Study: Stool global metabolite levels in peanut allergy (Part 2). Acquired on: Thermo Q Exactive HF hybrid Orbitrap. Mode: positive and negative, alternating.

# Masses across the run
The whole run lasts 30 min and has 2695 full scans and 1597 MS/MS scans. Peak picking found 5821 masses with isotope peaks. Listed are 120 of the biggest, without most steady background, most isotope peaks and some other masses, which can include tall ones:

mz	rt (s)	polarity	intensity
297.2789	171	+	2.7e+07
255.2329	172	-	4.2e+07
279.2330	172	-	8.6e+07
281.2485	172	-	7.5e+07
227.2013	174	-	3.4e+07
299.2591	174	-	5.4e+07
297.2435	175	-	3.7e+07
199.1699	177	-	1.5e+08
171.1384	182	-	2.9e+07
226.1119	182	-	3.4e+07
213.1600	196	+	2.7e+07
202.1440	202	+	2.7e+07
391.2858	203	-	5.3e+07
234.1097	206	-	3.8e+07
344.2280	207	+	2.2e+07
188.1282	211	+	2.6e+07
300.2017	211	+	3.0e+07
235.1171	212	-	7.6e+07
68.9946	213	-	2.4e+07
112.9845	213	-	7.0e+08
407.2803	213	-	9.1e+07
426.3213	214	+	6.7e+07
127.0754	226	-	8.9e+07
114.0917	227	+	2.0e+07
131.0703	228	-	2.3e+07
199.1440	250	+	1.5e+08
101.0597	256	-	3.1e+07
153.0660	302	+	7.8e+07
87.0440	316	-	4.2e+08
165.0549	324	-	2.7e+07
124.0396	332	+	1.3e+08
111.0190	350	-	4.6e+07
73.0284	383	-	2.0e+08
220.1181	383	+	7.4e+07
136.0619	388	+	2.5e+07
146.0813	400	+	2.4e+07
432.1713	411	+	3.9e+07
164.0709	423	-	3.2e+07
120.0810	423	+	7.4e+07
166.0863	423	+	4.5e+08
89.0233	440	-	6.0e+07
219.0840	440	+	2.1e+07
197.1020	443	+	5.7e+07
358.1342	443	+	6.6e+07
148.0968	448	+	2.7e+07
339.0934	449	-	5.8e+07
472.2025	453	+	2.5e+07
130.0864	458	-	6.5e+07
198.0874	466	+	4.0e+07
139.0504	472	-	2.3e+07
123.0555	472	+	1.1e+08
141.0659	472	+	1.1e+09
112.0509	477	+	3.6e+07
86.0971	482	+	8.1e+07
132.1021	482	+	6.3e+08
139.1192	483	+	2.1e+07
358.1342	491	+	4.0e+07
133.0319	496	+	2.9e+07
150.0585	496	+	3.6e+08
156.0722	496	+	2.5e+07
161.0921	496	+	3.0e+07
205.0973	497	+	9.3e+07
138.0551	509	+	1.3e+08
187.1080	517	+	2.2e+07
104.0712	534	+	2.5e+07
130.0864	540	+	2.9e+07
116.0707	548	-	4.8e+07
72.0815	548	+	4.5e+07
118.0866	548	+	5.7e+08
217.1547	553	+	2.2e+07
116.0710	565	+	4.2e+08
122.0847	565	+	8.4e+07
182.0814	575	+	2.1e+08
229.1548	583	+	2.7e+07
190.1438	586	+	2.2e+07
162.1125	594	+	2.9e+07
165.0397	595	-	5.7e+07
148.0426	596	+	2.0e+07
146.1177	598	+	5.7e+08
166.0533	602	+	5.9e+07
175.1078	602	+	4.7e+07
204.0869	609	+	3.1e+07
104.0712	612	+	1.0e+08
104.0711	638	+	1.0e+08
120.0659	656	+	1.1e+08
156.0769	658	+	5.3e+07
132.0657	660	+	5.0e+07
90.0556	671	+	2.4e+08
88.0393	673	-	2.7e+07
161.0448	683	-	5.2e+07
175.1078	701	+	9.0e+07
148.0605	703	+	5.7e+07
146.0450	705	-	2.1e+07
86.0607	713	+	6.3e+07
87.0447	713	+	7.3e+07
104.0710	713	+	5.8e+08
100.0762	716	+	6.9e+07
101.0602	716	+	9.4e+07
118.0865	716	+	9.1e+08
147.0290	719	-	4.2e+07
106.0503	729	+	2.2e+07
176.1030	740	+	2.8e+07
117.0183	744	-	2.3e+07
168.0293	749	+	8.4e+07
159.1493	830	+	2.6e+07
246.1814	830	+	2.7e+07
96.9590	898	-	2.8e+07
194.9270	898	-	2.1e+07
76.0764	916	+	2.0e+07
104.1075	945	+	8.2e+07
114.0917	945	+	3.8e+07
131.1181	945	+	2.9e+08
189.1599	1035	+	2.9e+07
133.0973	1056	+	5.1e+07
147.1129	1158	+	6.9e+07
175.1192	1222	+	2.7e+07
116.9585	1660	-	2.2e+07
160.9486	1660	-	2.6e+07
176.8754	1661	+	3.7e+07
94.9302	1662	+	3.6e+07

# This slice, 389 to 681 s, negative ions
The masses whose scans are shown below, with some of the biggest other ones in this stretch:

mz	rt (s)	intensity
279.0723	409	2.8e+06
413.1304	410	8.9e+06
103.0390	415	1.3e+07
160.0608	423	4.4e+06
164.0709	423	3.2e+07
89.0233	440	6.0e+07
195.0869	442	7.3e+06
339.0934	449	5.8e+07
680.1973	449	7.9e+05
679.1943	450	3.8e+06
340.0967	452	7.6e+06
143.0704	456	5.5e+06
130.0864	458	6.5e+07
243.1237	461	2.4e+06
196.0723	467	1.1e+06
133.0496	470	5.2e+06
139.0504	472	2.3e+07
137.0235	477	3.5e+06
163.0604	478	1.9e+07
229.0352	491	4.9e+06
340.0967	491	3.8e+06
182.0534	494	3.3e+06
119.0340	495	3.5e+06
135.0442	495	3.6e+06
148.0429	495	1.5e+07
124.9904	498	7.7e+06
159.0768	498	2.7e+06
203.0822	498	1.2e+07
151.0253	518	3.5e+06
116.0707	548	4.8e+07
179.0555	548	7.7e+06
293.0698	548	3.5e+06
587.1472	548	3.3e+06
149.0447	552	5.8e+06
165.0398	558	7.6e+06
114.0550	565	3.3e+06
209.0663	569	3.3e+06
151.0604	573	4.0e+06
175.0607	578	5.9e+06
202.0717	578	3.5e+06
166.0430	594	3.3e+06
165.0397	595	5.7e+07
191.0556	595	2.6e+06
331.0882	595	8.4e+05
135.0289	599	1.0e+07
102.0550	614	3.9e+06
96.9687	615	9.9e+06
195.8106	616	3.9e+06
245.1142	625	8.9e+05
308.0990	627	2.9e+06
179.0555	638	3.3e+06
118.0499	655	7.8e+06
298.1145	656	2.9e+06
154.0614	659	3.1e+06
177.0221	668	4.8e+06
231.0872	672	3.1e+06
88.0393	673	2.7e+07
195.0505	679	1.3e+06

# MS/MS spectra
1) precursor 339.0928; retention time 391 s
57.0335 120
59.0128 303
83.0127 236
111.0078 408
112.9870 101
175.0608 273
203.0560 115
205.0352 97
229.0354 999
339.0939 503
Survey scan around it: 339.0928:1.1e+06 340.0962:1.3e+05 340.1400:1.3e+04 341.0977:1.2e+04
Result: Likely formula C12H20O11 ([M-H]-, ion C12H19O11-). Likely class: Carboxylic acids and derivatives.
Peak formulas, by exact mass: 175.0608: C7H11O5-; 203.0560: C8H11O6-; 205.0352: C7H9O7-; 229.0354: C9H9O7-; 339.0939: C12H19O11- precursor
Ranked candidates for C12H20O11 [M-H]-: O=C(CC(O)(CC(=O)OCC(O)CO)C(=O)O)OCC(O)CO (0.31); O=C(O)CC(O)(CC(=O)OCC(O)CO)C(=O)OCC(O)CO (0.14); not listed (0.55)

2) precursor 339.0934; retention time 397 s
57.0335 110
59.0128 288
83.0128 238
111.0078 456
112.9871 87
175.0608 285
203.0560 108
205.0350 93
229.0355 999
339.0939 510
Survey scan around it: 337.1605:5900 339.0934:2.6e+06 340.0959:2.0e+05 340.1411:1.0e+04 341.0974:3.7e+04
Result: Likely formula C12H20O11 ([M-H]-, ion C12H19O11-). Likely class: Carboxylic acids and derivatives.
Peak formulas, by exact mass: 175.0608: C7H11O5-; 203.0560: C8H11O6-; 205.0350: C7H9O7-; 229.0355: C9H9O7-; 339.0939: C12H19O11- precursor
Ranked candidates for C12H20O11 [M-H]-: O=C(CC(O)(CC(=O)OCC(O)CO)C(=O)O)OCC(O)CO (0.31); O=C(O)CC(O)(CC(=O)OCC(O)CO)C(=O)OCC(O)CO (0.14); not listed (0.55)

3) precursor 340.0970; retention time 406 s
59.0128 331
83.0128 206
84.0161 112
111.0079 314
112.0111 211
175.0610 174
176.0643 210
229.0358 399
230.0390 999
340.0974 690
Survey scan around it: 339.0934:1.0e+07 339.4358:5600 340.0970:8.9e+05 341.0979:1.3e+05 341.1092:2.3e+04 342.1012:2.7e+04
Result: Ion formula C12H19O11-; adduct and structure open. The selected precursor is its M+1 isotope peak.

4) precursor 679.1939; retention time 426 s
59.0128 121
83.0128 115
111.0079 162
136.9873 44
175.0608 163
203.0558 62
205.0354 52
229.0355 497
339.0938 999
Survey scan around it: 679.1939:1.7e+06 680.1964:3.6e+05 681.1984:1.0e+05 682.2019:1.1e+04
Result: This mass peaks at the same time as that of scan 1, and together they fit one molecule, C12H20O11, as [M-H]- there and [2M-H]- here. That would make the ion C24H39O22-.
Peak formulas, by exact mass: 175.0608: C7H11O5-; 203.0558: C8H11O6-; 205.0354: C7H9O7-; 229.0355: C9H9O7-; 339.0938: C12H19O11-

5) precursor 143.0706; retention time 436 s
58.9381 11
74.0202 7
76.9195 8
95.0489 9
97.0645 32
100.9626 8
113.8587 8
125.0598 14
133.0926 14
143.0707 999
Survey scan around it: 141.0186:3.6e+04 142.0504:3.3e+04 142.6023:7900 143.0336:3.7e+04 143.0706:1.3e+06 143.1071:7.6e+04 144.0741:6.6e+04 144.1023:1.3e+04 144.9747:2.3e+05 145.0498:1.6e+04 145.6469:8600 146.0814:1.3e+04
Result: Losses from the precursor: H2O to 125.0598, CH2O2 to 97.0645.

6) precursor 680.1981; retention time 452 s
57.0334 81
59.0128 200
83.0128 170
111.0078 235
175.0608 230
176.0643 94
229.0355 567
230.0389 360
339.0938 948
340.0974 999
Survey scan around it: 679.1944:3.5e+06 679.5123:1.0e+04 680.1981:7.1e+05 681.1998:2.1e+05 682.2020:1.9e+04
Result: Not annotated.

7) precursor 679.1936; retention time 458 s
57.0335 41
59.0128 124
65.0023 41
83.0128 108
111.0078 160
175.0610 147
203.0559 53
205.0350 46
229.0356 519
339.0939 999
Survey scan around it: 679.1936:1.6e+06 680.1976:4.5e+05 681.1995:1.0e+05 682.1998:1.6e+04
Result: This mass peaks at the same time as that of scan 1, and together they fit one molecule, C12H20O11, as [M-H]- there and [2M-H]- here. So this ion is probably C24H39O22-.
Peak formulas, by exact mass: 175.0610: C7H11O5-; 203.0559: C8H11O6-; 205.0350: C7H9O7-; 229.0356: C9H9O7-; 339.0939: C12H19O11-

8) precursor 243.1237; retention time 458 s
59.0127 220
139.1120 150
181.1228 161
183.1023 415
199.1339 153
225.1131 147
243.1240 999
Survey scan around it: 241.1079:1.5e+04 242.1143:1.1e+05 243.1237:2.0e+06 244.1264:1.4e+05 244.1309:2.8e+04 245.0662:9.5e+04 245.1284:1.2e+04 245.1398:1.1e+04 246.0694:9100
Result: Losses from the precursor: H2O to 225.1131, CO2 to 199.1339, C2H4O2 to 183.1023.

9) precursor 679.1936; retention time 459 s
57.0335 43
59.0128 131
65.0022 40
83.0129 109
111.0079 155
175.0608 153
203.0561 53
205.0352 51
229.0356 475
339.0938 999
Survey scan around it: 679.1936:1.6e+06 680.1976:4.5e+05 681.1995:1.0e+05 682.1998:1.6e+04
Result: This mass peaks at the same time as that of scan 1, and together they fit one molecule, C12H20O11, as [M-H]- there and [2M-H]- here. So this ion is probably C24H39O22-.
Peak formulas, by exact mass: 175.0608: C7H11O5-; 203.0561: C8H11O6-; 205.0352: C7H9O7-; 229.0356: C9H9O7-; 339.0938: C12H19O11-

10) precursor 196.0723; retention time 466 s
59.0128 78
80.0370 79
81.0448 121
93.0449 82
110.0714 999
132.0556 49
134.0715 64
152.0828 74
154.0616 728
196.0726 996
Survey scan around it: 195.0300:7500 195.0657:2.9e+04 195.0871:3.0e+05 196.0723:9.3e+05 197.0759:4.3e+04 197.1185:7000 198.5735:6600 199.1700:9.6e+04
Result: Tentatively N-Acetylhistidine, CC(=O)NC(Cc1cnc[nH]1)C(=O)O (C8H11N3O3, [M-H]-).

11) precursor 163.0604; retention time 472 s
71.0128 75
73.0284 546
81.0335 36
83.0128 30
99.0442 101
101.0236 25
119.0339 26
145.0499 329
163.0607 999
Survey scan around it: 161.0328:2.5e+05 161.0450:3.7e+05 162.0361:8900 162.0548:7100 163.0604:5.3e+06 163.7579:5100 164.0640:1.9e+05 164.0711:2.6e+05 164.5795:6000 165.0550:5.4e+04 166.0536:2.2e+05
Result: Ion formula probably C6H11O5-. A better scan would help confirm this.

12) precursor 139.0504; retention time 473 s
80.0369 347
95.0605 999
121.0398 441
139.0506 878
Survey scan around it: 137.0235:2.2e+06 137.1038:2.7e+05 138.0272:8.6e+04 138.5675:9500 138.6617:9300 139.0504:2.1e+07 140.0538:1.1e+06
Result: Losses from the precursor: H2O to 121.0398, CO2 to 95.0605.

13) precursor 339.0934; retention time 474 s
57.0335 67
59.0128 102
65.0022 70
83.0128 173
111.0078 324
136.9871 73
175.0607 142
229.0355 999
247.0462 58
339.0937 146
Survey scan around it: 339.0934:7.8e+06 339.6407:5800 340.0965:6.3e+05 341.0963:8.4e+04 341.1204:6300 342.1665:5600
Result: Likely formula C12H20O11 ([M-H]-, ion C12H19O11-).
Peak formulas, by exact mass: 175.0607: C7H11O5-; 229.0355: C9H9O7-; 247.0462: C9H11O8- loss of C3H8O3; 339.0937: C12H19O11- precursor
Ranked candidates for C12H20O11 [M-H]-: O=C(CC(O)(CC(=O)OCC(O)CO)C(=O)O)OCC(O)CO (0.31); O=C(O)CC(O)(CC(=O)OCC(O)CO)C(=O)OCC(O)CO (0.14); not listed (0.55)

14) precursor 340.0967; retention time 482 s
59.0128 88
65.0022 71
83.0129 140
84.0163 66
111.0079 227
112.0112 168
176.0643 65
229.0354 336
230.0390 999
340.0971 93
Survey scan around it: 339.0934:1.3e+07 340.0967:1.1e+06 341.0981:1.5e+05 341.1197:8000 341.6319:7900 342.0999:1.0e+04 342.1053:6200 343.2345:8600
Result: Ion formula C12H19O11-; adduct and structure open. The selected precursor is its M+1 isotope peak.

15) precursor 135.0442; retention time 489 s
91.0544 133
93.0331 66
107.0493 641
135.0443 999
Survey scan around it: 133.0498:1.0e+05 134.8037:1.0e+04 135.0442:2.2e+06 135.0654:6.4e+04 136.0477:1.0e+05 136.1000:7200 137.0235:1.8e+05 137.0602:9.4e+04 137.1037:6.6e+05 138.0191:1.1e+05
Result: Losses from the precursor: CO to 107.0493, C2H2O to 93.0331, CO2 to 91.0544.

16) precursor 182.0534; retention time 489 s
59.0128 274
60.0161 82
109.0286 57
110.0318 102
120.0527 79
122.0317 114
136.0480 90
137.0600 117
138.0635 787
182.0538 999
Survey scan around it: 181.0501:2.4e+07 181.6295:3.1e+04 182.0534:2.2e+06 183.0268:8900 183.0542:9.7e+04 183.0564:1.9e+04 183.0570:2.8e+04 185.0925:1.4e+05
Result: Losses from the precursor: CO2 to 138.0635, CH2O2 to 136.0480, C2H4O2 to 122.0317.

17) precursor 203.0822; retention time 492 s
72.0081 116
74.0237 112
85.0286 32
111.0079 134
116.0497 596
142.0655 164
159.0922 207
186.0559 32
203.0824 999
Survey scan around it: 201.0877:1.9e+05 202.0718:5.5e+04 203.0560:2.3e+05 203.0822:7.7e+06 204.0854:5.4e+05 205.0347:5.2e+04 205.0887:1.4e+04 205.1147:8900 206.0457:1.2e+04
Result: Ion formula probably C11H11N2O2-. This spectrum alone may not be enough to confirm it.

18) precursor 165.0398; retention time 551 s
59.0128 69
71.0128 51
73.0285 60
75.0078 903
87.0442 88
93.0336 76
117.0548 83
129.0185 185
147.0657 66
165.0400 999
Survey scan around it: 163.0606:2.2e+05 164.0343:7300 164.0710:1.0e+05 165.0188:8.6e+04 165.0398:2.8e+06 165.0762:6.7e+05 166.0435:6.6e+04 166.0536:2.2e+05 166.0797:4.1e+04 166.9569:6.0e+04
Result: Ion formula C5H9O6-; adduct and structure open. A better scan would help confirm this.

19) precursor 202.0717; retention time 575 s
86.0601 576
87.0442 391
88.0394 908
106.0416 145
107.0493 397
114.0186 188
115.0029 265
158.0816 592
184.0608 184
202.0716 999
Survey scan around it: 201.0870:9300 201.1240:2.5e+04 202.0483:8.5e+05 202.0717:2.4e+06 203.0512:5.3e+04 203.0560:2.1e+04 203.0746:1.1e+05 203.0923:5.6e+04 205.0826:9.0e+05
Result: Losses from the precursor: H2O to 184.0608, CO2 to 158.0816.

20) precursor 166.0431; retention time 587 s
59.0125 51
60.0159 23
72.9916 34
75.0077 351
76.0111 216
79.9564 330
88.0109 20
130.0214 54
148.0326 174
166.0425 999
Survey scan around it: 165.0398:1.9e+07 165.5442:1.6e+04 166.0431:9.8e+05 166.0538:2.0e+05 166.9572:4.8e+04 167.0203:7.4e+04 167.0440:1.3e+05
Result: Losses from the precursor: H2O to 148.0326, 2 H2O to 130.0214.

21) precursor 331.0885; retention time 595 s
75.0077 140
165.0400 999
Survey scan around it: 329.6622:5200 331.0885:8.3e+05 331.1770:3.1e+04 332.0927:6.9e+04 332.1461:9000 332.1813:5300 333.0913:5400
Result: Ion formula C10H19O12-; adduct and structure open. Likely class: Organooxygen compounds. Another ion of the same compound would help confirm this.
Peak formulas, by exact mass: 165.0400: C5H9O6-

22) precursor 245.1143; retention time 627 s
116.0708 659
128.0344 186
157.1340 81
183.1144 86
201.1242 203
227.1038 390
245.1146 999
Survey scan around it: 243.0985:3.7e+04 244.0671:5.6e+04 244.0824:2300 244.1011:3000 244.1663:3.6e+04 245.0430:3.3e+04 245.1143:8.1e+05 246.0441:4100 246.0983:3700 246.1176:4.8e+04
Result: Level 2: Val-Glu | C10H18N2O5 | [M-H]- | CC(C)C(N)C(=O)NC(CCC(=O)O)C(=O)O.
Peak formulas, by exact mass: 157.1340: C8H17N2O- loss of C2O4; 183.1144: C9H15N2O2- loss of CH2O3; 201.1242: C9H17N2O3- loss of CO2; 227.1038: C10H15N2O4- loss of H2O; 245.1146: C10H17N2O5- precursor

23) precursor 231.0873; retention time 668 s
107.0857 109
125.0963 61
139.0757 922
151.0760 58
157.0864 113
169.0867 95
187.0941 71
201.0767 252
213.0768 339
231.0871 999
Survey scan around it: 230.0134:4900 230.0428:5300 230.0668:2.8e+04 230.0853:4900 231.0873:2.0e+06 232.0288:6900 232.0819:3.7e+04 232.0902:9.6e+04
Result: Losses from the precursor: H2O to 213.0768, CH2O to 201.0767, C2H2O3 to 157.0864.

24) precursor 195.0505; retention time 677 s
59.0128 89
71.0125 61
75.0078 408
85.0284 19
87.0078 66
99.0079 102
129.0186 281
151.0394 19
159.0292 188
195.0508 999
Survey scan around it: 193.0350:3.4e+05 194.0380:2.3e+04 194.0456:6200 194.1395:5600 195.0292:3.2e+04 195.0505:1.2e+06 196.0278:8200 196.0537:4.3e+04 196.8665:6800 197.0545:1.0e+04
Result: Ion formula probably C6H11O7-. Another ion of the same compound would help confirm this.

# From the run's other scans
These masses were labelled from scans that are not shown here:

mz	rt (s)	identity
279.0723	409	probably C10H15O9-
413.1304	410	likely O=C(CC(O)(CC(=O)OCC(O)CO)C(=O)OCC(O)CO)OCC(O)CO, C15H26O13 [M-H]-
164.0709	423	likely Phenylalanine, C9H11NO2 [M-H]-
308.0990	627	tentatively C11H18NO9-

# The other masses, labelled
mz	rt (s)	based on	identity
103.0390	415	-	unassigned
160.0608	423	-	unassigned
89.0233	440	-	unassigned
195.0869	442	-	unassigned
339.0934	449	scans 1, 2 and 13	probably C12H20O11 [M-H]-
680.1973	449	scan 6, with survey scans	probably an isotope peak of 679.1943
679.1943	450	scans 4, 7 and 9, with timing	probably [2M-H]- of the molecule that gives 339.0934 (C12H20O11)
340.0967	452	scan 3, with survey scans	probably an isotope peak of 339.0934
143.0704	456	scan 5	unassigned
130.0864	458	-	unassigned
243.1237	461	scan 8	unassigned
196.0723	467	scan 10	tentatively N-Acetylhistidine, C8H11N3O3 [M-H]-
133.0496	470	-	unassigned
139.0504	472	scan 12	unassigned
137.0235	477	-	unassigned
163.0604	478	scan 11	tentatively C6H11O5-
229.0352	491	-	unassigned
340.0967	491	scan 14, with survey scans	probably an isotope peak of 339.0934
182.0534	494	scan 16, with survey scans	probably an isotope peak of 181.0500
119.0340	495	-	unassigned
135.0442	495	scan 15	unassigned
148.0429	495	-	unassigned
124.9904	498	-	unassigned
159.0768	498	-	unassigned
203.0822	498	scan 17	tentatively C11H11N2O2-
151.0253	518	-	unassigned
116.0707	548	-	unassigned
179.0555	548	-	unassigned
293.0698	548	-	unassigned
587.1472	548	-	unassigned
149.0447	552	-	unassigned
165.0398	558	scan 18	probably C5H9O6-
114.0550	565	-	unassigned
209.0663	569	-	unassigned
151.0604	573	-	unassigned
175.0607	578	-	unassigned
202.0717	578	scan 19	unassigned
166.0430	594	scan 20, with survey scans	probably an isotope peak of 165.0397
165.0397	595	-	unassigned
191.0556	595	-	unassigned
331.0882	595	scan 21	probably C10H19O12-
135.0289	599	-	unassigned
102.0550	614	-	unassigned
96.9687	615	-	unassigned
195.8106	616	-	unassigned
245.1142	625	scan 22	putatively Val-Glu, C10H18N2O5 [M-H]-
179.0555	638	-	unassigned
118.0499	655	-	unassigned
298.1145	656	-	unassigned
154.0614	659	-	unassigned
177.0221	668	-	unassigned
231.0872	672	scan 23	unassigned
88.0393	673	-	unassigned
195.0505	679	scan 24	tentatively C6H11O7-

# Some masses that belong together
- At 449 s, 2 masses probably come from one molecule, C12H20O11: 339.0934 [M-H]- and 679.1943 [2M-H]-.